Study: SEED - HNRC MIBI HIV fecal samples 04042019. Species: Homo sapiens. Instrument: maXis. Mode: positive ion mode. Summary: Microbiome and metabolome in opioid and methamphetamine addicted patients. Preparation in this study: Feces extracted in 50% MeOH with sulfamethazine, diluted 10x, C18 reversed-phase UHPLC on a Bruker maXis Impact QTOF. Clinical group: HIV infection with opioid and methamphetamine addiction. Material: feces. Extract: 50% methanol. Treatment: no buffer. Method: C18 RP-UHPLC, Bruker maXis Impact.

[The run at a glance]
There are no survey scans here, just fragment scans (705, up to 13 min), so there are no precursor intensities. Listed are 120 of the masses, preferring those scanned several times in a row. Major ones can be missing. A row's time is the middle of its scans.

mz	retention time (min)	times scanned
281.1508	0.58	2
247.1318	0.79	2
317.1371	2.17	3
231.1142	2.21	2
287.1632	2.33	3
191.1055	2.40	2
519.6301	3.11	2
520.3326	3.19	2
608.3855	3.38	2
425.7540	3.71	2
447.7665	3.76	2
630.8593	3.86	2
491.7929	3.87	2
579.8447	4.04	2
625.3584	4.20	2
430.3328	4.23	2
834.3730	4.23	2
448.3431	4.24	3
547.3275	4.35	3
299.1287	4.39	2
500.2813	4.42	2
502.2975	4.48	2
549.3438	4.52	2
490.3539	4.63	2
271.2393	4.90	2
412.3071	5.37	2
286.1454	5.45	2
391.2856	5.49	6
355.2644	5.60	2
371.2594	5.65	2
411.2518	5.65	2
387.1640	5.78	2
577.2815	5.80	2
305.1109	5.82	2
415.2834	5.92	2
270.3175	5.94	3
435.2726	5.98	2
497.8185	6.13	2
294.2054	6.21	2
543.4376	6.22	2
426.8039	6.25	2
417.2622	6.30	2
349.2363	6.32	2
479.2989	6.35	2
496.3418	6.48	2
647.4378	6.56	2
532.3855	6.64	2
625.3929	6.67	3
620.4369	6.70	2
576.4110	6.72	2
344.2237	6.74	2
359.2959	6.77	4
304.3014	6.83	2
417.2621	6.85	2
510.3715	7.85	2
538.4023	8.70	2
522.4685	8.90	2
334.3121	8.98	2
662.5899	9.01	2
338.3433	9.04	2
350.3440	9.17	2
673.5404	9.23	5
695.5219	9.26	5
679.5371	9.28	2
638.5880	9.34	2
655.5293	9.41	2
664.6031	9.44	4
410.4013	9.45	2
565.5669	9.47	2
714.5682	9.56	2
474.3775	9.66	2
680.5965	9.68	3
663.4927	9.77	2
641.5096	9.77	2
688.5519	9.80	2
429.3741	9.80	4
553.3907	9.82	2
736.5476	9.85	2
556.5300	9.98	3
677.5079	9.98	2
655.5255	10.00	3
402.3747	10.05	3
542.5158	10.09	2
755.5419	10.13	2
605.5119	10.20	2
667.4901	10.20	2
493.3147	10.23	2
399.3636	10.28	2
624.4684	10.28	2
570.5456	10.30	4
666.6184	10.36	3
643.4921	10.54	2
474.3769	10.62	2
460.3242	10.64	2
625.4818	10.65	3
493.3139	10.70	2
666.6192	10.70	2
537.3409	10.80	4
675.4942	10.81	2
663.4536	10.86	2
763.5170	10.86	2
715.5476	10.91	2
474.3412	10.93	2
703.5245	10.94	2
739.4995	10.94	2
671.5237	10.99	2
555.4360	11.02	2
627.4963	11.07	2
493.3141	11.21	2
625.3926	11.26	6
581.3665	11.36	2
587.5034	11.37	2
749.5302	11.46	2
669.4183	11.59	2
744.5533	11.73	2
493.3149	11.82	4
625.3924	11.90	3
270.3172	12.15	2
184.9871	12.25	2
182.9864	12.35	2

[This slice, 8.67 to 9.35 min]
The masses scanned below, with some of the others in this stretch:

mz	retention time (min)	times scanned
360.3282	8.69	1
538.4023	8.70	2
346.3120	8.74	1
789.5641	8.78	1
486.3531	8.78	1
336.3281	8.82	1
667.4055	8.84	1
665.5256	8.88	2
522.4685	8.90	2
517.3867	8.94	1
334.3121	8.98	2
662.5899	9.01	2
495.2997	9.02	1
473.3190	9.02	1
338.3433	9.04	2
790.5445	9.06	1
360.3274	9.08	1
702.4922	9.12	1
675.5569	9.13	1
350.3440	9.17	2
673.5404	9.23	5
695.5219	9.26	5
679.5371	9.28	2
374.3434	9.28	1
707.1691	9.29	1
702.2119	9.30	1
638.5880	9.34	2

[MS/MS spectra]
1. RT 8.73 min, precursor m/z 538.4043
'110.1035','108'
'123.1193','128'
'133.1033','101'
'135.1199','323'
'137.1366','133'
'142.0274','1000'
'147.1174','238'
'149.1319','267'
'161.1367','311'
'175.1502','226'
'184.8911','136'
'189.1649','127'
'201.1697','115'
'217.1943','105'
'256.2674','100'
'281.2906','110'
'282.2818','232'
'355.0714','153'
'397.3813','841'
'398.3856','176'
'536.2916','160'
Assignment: Ion formula probably C31H57NO4P+. This scan alone may not settle the call.

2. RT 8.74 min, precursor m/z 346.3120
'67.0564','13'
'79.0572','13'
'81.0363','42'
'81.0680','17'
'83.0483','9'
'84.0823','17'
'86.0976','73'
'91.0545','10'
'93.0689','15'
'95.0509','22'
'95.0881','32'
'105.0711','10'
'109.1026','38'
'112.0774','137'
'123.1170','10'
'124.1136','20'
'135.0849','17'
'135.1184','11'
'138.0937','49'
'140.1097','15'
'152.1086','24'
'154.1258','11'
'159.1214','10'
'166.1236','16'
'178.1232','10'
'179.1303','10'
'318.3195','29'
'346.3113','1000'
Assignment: Neutral losses: CO to 318.3195. Fragment formulas: 318.3195 C22H40N+, 152.1086 C9H14NO+, 138.0937 C8H12NO+, 112.0774 C6H10NO+, 109.1026 C8H13+, 86.0976 C5H12N+. Likely formula C23H39NO ([M+H]+, ion C23H40NO+).

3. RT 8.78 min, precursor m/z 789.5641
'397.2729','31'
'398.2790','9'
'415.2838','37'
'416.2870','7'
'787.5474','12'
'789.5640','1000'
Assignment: [M+Na]+ of C48H78O7; probably CC(CCC(=O)O)C1CCC2C3C(O)CC4CC(OC(=O)CCC(C)C5CCC6C7CCC8CC(O)CCC8(C)C7CC(O)C56C)CCC4(C)C3CCC12C or a near isomer.
Chance of each structure for C48H78O7 [M+Na]+: CC(CCC(=O)O)C1CCC2C3C(O)CC4CC(OC(=O)CCC(C)C5CCC6C7CCC8CC(O)CCC8(C)C7CC(O)C56C)CCC4(C)C3CCC12C (18%); CC(CCC(=O)OC1CCC2(C)C(CCC3C2CC(O)C2(C)C(C(C)CCC(=O)O)CCC32)C1)C1CCC2C3CCC4CC(O)CCC4(C)C3CC(O)C12C (10%); CC(CCC(=O)OC1CCC2(C)C(C1)CC(O)C1C2CCC2(C)C(C(C)CCC(=O)O)CCC12)C1CCC2C3C(O)CC4CC(O)CCC4(C)C3CCC12C (7%); CC(CCC(=O)OC1CC2CC(O)CCC2(C)C2CCC3(C)C(C(C)CCC(=O)O)CCC3C12)C1CCC2C3C(O)CC4CC(O)CCC4(C)C3CCC12C (4%); CC(CCC(=O)OC1CCC2(C)C(CCC3C2CC(O)C2(C)C(C(C)CCC(=O)O)CCC32)C1)C1CCC2C3C(O)CC4CC(O)CCC4(C)C3CCC12C (3%); something else (58%)

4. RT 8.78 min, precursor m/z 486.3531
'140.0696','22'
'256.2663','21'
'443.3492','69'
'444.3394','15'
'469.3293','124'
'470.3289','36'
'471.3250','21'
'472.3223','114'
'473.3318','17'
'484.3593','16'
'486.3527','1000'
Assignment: Neutral losses: NH3 to 469.3293, HNCO to 443.3492. Formula: undetermined. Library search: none.

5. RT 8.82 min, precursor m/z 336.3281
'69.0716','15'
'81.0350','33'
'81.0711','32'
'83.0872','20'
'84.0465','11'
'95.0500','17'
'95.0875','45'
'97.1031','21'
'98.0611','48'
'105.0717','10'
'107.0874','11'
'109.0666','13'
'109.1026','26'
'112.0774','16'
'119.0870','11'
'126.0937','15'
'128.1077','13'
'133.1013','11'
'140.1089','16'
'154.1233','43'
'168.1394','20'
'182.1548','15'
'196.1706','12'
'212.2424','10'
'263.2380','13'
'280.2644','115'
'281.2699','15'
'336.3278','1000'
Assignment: Probably FA 18:2 amide of isobutylamine, C22H41NO, as [M+H]+.

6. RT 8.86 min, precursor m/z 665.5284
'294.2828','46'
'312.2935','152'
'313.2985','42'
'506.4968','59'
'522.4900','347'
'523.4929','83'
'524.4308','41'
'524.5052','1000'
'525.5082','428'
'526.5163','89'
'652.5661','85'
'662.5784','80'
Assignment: Likely formula C35H73N2O7P ([M+H]+, ion C35H74N2O7P+). Class: Organic phosphoric acids and derivatives.

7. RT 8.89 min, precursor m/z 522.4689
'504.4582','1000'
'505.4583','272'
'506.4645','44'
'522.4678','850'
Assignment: Neutral losses: H2O to 504.4582. Formula candidates: C36H60NO+ 0.85. Top candidate: [M+H]+ of C36H59NO. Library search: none.

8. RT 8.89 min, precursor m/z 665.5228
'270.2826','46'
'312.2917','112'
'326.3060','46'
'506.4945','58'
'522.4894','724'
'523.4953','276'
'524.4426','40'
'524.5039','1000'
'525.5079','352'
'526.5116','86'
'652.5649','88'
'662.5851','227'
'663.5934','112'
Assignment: Neutral losses: C2H8NO4P to 524.5039. Tentatively the lipid PE-Cer 33:0;O3 (C35H73N2O7P, [M+H]+).

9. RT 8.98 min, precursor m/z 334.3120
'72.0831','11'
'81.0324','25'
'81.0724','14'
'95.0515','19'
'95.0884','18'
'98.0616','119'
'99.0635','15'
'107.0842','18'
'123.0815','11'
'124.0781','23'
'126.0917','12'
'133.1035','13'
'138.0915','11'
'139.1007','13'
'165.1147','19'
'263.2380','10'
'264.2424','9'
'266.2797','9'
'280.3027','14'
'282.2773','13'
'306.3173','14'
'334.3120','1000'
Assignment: Neutral losses: CO to 306.3173. Ion formula probably C22H40NO+.

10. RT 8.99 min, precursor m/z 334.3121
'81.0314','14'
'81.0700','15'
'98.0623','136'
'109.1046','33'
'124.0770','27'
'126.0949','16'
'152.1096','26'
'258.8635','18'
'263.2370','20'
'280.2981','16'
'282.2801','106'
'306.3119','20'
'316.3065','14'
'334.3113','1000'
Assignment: Ion formula C22H40NO+; adduct and structure open.

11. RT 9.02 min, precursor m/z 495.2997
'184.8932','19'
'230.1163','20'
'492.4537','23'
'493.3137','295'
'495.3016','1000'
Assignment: Ion formula probably C33H39N2O2+. This scan alone may not settle the call.

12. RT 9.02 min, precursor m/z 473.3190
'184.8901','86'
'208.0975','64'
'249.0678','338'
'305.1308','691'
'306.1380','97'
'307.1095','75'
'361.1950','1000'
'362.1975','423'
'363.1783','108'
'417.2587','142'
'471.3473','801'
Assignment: Neutral losses: C4H8 to 417.2587. Likely formula C29H45O3P ([M+H]+, ion C29H46O3P+).
Chance of each structure for C29H45O3P [M+H]+: bis(2,4-ditert-butylphenyl) methyl phosphite, COP(Oc1ccc(C(C)(C)C)cc1C(C)(C)C)Oc1ccc(C(C)(C)C)cc1C(C)(C)C (29%); CC(C)(C)c1ccc(OP(C)(=O)Oc2ccc(C(C)(C)C)cc2C(C)(C)C)c(C(C)(C)C)c1 (9%); Cc1cc(C(C)(C)C)c(OP(O)Oc2ccc(C(C)(C)C)cc2C(C)(C)C)c(C(C)(C)C)c1 (4%); something else (58%)

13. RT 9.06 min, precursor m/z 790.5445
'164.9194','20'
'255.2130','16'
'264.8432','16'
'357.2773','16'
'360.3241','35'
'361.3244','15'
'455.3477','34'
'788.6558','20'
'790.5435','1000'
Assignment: Ion formula probably C45H77NO8P+. This scan alone may not settle the call.

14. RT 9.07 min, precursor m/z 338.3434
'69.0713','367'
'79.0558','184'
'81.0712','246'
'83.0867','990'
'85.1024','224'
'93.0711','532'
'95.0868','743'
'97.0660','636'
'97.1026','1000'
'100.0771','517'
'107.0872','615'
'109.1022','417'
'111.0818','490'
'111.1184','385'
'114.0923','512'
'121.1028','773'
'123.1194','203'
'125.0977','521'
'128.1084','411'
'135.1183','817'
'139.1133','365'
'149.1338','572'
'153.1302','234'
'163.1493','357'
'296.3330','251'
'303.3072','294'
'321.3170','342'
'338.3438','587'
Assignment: Neutral losses: NH3 to 321.3170, H2O + NH3 to 303.3072, C2H2O to 296.3330. Likely formula C22H43NO ([M+H]+, ion C22H44NO+). Class: Fatty Acyls.

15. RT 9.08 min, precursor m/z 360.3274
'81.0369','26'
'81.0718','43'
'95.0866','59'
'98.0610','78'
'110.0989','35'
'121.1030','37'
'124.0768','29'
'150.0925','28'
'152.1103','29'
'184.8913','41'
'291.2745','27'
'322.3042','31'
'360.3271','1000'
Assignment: Appears at about the same time as scan 14, and the two masses fit one molecule, C22H43NO, as [M+H]+ there and [M+Na]+ here. So this ion is probably C22H43NNaO+.

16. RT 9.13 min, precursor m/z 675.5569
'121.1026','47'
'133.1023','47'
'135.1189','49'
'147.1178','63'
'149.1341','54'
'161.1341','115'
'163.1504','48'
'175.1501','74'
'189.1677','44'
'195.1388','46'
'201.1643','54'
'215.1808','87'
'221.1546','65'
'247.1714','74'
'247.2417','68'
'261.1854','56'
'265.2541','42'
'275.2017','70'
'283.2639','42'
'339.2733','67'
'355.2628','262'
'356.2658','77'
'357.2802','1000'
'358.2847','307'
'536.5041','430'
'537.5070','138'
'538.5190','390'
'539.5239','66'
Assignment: Likely formula C42H74O6 ([M+H]+, ion C42H75O6+). This scan alone may not settle the call.
Chance of each structure for C42H74O6 [M+H]+: CCCCCCC(O)CCCCCCCCCCC(=O)OC1CCC2(C)C(CCC3C2CC(O)C2(C)C(C(C)CCC(=O)O)CCC32)C1 (in silico) (7%); CCCCCCC(O)CCCCCCCCCCC(=O)OC1CCC2(C)C(C1)CC(O)C1C2CCC2(C)C(C(C)CCC(=O)O)CCC12 (in silico) (5%); something else (88%)

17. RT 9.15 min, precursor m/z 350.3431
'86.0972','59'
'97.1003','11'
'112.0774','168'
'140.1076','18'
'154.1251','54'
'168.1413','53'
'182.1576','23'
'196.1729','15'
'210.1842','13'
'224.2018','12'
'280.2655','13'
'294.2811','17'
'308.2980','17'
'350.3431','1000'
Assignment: Neutral losses: C4H8 to 294.2811. Probably FA 18:1 amide of piperidine, C23H43NO, as [M+H]+.

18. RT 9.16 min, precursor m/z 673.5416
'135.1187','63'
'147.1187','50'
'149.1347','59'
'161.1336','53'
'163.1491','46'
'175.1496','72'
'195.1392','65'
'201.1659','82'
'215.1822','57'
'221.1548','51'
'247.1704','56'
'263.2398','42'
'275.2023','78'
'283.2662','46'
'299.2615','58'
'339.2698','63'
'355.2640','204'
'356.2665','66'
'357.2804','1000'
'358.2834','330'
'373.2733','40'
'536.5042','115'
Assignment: Peaks explained: 357.2804 C24H37O2+, 355.2640 C24H35O2+, 275.2023 C18H27O2+, 201.1659 C15H21+. Likely formula C42H72O6 ([M+H]+, ion C42H73O6+).

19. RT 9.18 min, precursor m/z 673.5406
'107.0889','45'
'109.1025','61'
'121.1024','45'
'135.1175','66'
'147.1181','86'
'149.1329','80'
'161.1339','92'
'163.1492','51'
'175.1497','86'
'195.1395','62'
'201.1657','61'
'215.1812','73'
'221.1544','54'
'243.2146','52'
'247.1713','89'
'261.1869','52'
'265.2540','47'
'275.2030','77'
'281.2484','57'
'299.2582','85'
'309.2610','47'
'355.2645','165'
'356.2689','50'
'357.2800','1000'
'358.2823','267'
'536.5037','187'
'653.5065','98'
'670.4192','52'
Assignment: Assigned ions: 357.2800 C24H37O2+, 355.2645 C24H35O2+, 247.1713 C16H23O2+, 175.1497 C13H19+, 161.1339 C12H17+, 147.1181 C11H15+. Likely formula C42H72O6 ([M+H]+, ion C42H73O6+).

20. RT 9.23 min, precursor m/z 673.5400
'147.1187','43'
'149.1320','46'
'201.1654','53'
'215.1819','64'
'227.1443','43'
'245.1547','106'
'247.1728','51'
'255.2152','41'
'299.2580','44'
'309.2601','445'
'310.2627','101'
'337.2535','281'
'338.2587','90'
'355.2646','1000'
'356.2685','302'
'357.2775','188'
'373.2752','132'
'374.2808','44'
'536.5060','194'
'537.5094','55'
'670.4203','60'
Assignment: Likely formula C42H72O6 ([M+H]+, ion C42H73O6+).
Chance of each structure for C42H72O6 [M+H]+: CCCCCCC(O)CCCCCCCCCCC(=O)OC1CCC2(C)C(CCC3C2CC(=O)C2(C)C(C(C)CCC(=O)O)CCC32)C1 (in silico) (9%); CCCCCCCCC=CCCCCCCCC(=O)OC1CCC2(C)C(C1)CC(O)C1C2CC(O)C2(C)C(C(C)CCC(=O)O)CCC12 (7%); something else (84%)

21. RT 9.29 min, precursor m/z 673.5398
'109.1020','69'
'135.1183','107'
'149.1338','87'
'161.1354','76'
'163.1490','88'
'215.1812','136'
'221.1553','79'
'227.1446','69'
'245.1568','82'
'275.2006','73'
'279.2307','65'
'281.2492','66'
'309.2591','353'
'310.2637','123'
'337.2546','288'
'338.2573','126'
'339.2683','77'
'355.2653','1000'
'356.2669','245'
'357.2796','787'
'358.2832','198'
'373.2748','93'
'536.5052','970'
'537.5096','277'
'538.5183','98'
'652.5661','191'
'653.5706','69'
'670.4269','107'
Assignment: Ion formula probably C42H73O6+. Class: Steroids and steroid derivatives.

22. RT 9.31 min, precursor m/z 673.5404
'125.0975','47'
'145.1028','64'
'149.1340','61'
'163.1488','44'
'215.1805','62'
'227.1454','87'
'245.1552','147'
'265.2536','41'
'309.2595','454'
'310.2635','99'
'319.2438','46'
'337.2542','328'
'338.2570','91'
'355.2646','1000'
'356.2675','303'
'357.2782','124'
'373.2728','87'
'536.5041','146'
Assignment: Likely formula C42H72O6 ([M+H]+, ion C42H73O6+).
Chance of each structure for C42H72O6 [M+H]+: CCCCCCC(O)CCCCCCCCCCC(=O)OC1CCC2(C)C(CCC3C2CC(=O)C2(C)C(C(C)CCC(=O)O)CCC32)C1 (in silico) (9%); CCCCCCCCC=CCCCCCCCC(=O)OC1CCC2(C)C(C1)CC(O)C1C2CC(O)C2(C)C(C(C)CCC(=O)O)CCC12 (7%); something else (84%)

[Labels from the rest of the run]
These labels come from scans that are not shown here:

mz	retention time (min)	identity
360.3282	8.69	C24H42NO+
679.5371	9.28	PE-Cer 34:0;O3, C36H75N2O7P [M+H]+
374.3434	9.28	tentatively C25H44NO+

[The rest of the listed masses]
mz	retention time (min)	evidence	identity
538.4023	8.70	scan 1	tentatively C31H57NO4P+
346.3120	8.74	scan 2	probably C23H39NO [M+H]+
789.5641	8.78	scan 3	likely CC(CCC(=O)O)C1CCC2C3C(O)CC4CC(OC(=O)CCC(C)C5CCC6C7CCC8CC(O)CCC8(C)C7CC(O)C56C)CCC4(C)C3CCC12C or an isomer, C48H78O7 [M+Na]+
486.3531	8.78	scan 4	unknown
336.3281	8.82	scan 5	likely FA 18:2 amide of isobutylamine, C22H41NO [M+H]+
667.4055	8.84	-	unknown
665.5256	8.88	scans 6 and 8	tentatively PE-Cer 33:0;O3, C35H73N2O7P [M+H]+
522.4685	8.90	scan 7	unknown
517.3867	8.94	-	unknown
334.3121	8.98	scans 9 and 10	tentatively C22H40NO+
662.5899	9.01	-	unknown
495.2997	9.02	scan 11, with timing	tentatively C33H39N2O2+, though it may just be [M+Na]+ of the molecule that gives 473.3190 (C29H45O3P)
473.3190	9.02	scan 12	probably C29H45O3P [M+H]+
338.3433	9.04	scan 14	probably C22H43NO [M+H]+
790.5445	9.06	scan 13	tentatively C45H77NO8P+
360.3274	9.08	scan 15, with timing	probably [M+Na]+ of the molecule that gives 338.3433 (C22H43NO)
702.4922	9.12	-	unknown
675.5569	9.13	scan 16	probably C42H74O6 [M+H]+
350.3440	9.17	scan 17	likely FA 18:1 amide of piperidine, C23H43NO [M+H]+
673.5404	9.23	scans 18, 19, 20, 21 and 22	probably C42H72O6 [M+H]+
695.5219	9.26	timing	probably [M+Na]+ of the molecule that gives 673.5404 (C42H72O6)
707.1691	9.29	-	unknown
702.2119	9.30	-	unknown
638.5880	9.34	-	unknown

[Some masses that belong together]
- At 9.04 min, 2 masses probably come from one molecule, C22H43NO: 338.3433 [M+H]+ and 360.3274 [M+Na]+.
- At 9.23 min, 2 masses probably come from one molecule, C42H72O6: 673.5404 [M+H]+ and 695.5219 [M+Na]+.